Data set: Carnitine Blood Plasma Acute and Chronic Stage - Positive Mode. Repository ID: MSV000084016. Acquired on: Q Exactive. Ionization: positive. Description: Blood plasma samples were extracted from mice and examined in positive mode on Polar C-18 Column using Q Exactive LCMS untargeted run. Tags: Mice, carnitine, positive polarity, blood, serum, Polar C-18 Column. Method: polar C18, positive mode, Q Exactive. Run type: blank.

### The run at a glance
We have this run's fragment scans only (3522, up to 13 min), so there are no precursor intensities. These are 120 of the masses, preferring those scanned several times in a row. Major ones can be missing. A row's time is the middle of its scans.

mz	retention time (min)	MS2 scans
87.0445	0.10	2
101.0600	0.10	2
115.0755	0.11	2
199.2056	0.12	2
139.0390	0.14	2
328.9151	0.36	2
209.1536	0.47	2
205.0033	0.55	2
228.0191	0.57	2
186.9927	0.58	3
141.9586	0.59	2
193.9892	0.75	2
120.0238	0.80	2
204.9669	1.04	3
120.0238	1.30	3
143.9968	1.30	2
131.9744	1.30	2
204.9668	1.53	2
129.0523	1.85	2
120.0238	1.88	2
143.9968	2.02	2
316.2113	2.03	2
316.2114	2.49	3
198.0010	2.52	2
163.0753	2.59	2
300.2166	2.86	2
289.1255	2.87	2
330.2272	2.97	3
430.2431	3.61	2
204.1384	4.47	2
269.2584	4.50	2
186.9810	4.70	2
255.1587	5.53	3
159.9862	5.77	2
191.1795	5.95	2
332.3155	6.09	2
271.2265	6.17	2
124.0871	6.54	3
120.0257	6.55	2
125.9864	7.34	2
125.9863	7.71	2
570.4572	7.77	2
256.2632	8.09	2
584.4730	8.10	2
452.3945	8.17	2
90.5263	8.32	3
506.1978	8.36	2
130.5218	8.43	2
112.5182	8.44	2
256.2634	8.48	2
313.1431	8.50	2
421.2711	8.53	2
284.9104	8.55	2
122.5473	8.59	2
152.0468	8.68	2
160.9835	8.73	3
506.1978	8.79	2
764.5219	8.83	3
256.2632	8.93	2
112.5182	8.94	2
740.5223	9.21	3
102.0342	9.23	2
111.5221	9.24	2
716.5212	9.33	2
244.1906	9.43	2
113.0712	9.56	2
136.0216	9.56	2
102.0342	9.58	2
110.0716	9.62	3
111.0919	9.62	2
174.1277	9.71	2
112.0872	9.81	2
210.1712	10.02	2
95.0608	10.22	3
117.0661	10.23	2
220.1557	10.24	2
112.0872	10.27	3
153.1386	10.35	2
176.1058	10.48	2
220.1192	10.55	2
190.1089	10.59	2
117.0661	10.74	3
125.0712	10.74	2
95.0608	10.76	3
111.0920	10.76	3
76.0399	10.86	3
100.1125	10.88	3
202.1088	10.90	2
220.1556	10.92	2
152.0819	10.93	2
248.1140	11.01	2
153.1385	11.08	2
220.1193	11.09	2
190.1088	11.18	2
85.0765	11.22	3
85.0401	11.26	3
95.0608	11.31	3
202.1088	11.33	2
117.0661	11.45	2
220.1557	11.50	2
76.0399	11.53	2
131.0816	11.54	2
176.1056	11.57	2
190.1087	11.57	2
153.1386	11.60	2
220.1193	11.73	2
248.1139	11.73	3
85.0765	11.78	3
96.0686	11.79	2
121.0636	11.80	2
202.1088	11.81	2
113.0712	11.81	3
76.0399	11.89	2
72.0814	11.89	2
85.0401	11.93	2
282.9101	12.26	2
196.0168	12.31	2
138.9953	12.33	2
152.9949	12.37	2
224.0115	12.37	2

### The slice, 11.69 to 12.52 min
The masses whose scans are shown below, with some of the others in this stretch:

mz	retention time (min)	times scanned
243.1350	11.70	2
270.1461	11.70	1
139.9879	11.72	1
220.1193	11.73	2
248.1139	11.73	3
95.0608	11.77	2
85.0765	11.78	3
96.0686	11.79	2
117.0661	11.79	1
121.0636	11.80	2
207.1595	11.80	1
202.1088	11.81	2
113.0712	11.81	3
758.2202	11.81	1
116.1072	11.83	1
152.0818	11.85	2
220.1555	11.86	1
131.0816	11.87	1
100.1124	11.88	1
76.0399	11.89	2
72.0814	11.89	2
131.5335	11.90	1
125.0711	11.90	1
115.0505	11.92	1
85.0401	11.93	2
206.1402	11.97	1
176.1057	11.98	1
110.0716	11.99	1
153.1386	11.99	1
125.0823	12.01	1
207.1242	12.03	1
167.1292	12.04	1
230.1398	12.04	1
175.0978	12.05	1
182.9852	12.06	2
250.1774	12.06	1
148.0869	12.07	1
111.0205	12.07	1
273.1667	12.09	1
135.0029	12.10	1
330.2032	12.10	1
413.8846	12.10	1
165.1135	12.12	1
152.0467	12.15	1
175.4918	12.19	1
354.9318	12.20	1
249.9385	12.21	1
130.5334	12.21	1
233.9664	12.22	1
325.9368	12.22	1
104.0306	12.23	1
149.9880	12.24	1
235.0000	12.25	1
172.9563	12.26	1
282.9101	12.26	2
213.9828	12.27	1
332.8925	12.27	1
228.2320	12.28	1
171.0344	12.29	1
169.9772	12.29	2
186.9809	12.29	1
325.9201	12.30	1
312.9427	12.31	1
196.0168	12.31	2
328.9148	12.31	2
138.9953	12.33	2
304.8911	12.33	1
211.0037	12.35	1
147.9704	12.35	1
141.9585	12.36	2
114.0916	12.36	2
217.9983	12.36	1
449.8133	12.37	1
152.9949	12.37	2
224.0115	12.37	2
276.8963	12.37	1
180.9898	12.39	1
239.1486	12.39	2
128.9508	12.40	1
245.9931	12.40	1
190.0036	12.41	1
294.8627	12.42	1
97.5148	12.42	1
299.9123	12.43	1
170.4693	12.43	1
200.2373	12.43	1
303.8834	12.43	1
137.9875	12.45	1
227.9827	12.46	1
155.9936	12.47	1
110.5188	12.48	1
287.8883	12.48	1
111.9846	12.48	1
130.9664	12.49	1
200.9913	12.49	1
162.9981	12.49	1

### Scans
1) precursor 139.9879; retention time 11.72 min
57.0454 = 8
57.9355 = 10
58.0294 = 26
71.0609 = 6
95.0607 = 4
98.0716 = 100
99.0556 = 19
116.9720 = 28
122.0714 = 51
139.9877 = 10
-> No annotation.

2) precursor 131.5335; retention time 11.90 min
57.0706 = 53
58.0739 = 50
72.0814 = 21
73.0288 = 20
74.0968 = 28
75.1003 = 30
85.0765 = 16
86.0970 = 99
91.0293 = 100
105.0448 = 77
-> No annotation.

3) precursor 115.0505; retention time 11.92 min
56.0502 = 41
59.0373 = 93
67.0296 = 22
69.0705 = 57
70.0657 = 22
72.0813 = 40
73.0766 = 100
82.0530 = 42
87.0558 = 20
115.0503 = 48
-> Tentative composition C4H7N2O2+.

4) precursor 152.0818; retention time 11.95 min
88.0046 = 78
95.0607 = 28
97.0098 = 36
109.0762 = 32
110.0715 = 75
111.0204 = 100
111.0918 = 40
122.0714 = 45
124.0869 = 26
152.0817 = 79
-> Ion formula C7H10N3O+; adduct and structure open.

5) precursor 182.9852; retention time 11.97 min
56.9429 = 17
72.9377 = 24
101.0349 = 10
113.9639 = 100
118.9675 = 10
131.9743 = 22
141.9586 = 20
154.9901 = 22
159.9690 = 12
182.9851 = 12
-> Reads as inorganic or metal-containing ion.

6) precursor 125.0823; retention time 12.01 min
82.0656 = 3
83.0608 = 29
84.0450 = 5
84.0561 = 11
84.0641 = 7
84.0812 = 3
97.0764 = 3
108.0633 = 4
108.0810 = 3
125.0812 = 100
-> Candidate ion formulas, none certain: C5H9N4+, score 0.74. The first would be C5H8N4 as [M+H]+. Under C5H9N4+: assigned product ions: 84.0561 C3H6N3+, 83.0608 C4H7N2+.

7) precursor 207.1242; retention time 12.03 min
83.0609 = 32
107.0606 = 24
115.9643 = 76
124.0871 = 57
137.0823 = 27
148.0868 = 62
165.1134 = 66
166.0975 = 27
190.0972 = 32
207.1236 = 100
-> Ion formula C10H15N4O+; adduct and structure open.
Assigned peaks:
  207.1236 C10H15N4O+ (precursor)
  190.0972 C10H12N3O+
  166.0975 C8H12N3O+
  165.1134 C8H13N4+
  148.0868 C8H10N3+
  137.0823 C6H9N4+
  124.0871 C6H10N3+
  107.0606 C6H7N2+
  83.0609 C4H7N2+

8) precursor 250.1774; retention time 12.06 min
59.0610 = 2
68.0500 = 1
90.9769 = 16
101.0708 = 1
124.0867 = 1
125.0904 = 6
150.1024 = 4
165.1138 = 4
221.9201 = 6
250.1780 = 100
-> Tentative composition C11H20N7+. Another ion of the same compound would help confirm this.

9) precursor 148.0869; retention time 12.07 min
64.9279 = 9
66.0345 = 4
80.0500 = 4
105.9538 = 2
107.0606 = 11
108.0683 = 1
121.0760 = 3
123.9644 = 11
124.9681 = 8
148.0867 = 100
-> Ion formula C8H10N3+; adduct and structure open.

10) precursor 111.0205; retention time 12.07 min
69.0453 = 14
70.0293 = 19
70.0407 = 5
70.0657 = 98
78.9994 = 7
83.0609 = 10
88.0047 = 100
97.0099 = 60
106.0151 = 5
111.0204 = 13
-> Unknown.

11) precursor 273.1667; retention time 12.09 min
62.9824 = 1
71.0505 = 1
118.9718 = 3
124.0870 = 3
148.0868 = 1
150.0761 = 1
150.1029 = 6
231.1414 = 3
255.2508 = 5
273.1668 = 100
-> Low-mass fragments fit 148.0868 C8H10N3+, 124.0870 C6H10N3+.

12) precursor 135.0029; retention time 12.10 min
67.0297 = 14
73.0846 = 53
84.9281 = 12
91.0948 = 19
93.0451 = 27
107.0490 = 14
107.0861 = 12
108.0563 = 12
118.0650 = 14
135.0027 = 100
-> Unknown.

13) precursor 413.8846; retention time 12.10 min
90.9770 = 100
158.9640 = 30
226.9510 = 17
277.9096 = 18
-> Reads as inorganic or metal-containing ion.

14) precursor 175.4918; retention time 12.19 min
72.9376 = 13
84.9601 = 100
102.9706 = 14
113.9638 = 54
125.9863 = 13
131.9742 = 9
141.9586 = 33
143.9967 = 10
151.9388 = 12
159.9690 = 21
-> Reads as inorganic or metal-containing ion.

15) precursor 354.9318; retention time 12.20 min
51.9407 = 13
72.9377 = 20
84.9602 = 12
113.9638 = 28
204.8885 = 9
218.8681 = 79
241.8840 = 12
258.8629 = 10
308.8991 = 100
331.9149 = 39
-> Reads as inorganic or metal-containing ion.

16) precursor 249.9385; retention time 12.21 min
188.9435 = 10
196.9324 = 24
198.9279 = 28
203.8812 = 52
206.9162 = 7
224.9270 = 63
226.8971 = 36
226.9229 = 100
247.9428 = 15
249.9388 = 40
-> Reads as inorganic or metal-containing ion.

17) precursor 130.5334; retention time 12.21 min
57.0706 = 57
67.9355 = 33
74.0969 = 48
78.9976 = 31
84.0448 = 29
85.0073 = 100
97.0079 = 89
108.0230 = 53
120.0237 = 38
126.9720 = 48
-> Reads as inorganic or metal-containing ion. A better scan would help confirm this.

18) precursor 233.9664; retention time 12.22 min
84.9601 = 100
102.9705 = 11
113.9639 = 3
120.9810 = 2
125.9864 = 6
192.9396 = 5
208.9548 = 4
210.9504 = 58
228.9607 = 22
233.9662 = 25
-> Reads as inorganic or metal-containing ion.

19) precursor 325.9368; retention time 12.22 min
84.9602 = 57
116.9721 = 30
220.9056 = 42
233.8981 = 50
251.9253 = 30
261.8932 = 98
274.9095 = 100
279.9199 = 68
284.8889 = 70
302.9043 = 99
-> Reads as inorganic or metal-containing ion.

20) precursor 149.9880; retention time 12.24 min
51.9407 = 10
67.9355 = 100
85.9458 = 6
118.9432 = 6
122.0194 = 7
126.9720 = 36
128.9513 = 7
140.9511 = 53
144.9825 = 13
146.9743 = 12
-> Reads as inorganic or metal-containing ion.

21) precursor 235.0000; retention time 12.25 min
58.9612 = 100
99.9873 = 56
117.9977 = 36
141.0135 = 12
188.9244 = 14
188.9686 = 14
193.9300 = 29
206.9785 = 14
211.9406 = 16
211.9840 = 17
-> Reads as inorganic or metal-containing ion.

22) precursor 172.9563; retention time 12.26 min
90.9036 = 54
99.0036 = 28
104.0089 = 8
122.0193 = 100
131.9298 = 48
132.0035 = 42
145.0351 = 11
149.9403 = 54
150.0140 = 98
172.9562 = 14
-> Reads as inorganic or metal-containing ion. A better scan would help confirm this.

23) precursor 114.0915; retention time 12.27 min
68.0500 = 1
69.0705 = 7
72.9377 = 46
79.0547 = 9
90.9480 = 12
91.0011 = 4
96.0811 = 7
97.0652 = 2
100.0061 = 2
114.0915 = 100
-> Likely formula C6H11NO ([M+H]+, ion C6H12NO+).

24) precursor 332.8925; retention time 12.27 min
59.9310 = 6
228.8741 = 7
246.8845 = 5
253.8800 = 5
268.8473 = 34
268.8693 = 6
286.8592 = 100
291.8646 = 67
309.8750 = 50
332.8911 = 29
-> Reads as inorganic or metal-containing ion.

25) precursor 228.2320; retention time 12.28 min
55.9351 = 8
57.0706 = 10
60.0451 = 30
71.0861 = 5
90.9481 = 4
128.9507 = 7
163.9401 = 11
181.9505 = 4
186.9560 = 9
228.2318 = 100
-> Likely formula C14H29NO ([M+H]+, ion C14H30NO+).

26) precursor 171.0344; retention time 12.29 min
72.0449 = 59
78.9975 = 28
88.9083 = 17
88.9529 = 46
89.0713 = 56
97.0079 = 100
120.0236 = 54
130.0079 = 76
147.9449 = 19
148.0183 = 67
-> Not annotated.

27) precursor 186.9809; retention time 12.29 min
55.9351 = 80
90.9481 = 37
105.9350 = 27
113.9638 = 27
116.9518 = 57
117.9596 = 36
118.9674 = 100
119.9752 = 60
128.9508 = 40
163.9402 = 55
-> Reads as inorganic or metal-containing ion.

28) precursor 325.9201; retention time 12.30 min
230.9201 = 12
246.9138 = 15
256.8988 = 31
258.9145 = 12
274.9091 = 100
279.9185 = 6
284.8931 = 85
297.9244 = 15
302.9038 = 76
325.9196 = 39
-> Reads as inorganic or metal-containing ion.

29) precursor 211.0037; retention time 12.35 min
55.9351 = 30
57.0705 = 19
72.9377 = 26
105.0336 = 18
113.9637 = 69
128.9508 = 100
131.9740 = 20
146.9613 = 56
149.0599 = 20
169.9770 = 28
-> Reads as inorganic or metal-containing ion.

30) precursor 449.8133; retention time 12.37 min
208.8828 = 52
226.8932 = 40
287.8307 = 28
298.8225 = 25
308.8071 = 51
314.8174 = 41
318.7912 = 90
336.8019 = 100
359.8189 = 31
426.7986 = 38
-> Reads as inorganic or metal-containing ion.

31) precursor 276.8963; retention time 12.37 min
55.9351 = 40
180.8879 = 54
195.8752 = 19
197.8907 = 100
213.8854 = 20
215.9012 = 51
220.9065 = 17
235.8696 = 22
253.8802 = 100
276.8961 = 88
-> Reads as inorganic or metal-containing ion.

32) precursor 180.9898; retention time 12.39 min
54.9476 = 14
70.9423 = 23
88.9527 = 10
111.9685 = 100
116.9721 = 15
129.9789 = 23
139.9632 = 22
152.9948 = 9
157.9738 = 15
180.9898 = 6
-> Reads as inorganic or metal-containing ion.

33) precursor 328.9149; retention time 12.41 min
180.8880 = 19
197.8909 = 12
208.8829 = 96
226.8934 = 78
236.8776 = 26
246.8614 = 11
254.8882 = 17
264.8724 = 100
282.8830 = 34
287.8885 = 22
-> Reads as inorganic or metal-containing ion.

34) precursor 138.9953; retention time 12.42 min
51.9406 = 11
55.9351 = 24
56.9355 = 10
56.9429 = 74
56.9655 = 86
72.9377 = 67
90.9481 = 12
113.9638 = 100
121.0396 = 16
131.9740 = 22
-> Reads as inorganic or metal-containing ion.

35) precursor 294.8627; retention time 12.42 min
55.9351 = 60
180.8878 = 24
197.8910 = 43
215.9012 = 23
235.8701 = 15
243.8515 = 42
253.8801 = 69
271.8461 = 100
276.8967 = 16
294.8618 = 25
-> Reads as inorganic or metal-containing ion.

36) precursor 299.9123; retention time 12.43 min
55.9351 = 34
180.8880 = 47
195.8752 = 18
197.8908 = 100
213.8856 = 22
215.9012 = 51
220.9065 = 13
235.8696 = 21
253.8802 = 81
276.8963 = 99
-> Reads as inorganic or metal-containing ion.

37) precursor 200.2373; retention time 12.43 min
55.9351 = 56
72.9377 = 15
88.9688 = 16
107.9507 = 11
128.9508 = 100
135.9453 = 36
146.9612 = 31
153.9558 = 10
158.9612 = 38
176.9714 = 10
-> Tentative composition C13H30N+. The call may need more than this one scan. Some main peaks are unassigned, so the spectrum may be mixed.

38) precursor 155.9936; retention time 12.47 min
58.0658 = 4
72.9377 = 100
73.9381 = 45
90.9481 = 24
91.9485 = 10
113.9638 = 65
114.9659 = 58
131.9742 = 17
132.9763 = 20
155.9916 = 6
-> Reads as inorganic or metal-containing ion.

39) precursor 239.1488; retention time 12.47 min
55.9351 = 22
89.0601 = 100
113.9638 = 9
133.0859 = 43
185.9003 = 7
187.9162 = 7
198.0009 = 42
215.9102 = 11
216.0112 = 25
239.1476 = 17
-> Likely pentaethylene glycol, OCCOCCOCCOCCOCCO (C10H22O6, [M+H]+). Class: Organooxygen compounds.
Structure candidates for C10H22O6 [M+H]+, most likely first:
  pentaethylene glycol, OCCOCCOCCOCCOCCO: 79%
  not listed: 21%
Assigned peaks:
  239.1476 C10H23O6+ (precursor)
  133.0859 C6H13O3+ (*CCOCCOCCO)
  89.0601 C4H9O2+ (*CCOCCO)

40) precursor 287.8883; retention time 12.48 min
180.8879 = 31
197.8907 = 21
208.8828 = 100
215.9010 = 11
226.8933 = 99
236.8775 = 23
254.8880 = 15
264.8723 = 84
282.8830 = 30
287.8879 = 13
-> Reads as inorganic or metal-containing ion.

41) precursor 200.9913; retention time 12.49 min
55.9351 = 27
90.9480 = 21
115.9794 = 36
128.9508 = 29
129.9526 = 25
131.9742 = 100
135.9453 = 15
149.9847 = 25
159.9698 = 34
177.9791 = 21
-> Reads as inorganic or metal-containing ion.

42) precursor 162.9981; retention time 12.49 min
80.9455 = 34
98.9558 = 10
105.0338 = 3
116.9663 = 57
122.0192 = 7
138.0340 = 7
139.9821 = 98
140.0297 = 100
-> Reads as inorganic or metal-containing ion.

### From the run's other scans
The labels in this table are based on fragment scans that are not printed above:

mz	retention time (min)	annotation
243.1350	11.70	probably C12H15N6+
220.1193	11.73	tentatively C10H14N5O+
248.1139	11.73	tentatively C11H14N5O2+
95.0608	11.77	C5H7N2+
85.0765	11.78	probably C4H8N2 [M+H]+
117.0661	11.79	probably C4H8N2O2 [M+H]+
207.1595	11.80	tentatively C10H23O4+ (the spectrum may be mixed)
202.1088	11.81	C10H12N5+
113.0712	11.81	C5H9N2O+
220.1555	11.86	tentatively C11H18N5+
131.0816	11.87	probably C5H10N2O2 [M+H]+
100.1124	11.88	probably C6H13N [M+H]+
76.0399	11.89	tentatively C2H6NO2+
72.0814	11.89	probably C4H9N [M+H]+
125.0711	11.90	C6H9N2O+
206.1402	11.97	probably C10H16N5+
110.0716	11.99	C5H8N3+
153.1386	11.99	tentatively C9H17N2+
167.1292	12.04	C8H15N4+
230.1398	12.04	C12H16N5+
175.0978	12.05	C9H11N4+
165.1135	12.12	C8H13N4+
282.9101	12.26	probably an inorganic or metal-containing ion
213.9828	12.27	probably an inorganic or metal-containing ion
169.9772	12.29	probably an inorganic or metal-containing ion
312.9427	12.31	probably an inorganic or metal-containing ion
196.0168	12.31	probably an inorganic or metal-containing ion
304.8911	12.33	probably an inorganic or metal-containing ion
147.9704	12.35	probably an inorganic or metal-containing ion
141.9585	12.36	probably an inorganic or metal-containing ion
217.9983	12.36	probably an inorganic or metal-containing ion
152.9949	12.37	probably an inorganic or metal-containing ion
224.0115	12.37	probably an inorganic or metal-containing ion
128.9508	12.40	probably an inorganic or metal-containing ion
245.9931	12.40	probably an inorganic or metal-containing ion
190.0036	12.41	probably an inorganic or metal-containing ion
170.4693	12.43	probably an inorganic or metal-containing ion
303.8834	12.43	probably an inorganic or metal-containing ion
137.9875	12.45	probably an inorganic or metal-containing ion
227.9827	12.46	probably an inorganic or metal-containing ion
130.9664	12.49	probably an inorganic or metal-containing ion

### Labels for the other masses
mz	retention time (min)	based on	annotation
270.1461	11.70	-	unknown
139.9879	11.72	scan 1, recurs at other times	unknown (perhaps background, or a peak's tail)
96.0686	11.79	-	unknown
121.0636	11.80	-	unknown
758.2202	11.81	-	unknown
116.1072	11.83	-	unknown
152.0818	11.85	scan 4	probably C7H10N3O+
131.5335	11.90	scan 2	unknown
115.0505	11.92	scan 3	tentatively C4H7N2O2+
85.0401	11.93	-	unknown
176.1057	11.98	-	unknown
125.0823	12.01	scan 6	unknown
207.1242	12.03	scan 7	C10H15N4O+
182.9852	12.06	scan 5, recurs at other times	probably an inorganic or metal-containing ion (perhaps background, or a peak's tail)
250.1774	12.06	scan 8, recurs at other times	tentatively C11H20N7+ (perhaps background, or a peak's tail)
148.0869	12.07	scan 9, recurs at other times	probably C8H10N3+ (perhaps background, or a peak's tail)
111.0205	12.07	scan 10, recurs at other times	unknown (perhaps background, or a peak's tail)
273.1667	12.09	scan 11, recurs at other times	unknown (perhaps background, or a peak's tail)
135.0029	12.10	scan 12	unknown
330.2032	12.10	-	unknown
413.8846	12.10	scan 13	probably an inorganic or metal-containing ion
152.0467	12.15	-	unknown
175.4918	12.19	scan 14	probably an inorganic or metal-containing ion
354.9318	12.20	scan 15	probably an inorganic or metal-containing ion
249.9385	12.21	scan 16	probably an inorganic or metal-containing ion
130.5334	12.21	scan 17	probably an inorganic or metal-containing ion
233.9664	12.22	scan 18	probably an inorganic or metal-containing ion
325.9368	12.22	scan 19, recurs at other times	probably an inorganic or metal-containing ion (perhaps background, or a peak's tail)
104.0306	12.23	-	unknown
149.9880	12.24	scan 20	probably an inorganic or metal-containing ion
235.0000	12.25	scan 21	probably an inorganic or metal-containing ion
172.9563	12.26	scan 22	probably an inorganic or metal-containing ion
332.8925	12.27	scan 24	probably an inorganic or metal-containing ion
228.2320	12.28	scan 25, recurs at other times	probably C14H29NO [M+H]+ (perhaps background, or a peak's tail)
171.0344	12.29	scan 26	unknown
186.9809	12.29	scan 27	probably an inorganic or metal-containing ion
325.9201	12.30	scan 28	probably an inorganic or metal-containing ion
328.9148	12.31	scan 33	probably an inorganic or metal-containing ion
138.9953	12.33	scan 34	probably an inorganic or metal-containing ion
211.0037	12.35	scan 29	probably an inorganic or metal-containing ion
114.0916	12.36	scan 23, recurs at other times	probably C6H11NO [M+H]+ (perhaps background, or a peak's tail)
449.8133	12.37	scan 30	probably an inorganic or metal-containing ion
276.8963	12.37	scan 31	probably an inorganic or metal-containing ion
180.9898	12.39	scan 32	probably an inorganic or metal-containing ion
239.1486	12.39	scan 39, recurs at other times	likely pentaethylene glycol, C10H22O6 [M+H]+, usually a lab contaminant (perhaps background, or a peak's tail)
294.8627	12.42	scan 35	probably an inorganic or metal-containing ion
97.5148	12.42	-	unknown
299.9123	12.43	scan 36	probably an inorganic or metal-containing ion
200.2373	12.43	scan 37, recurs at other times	tentatively C13H30N+ (the spectrum may be mixed) (perhaps background, or a peak's tail)
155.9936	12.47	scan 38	probably an inorganic or metal-containing ion
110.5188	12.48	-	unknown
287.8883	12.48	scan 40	probably an inorganic or metal-containing ion
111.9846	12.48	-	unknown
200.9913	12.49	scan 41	probably an inorganic or metal-containing ion
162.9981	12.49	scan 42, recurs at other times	probably an inorganic or metal-containing ion (perhaps background, or a peak's tail)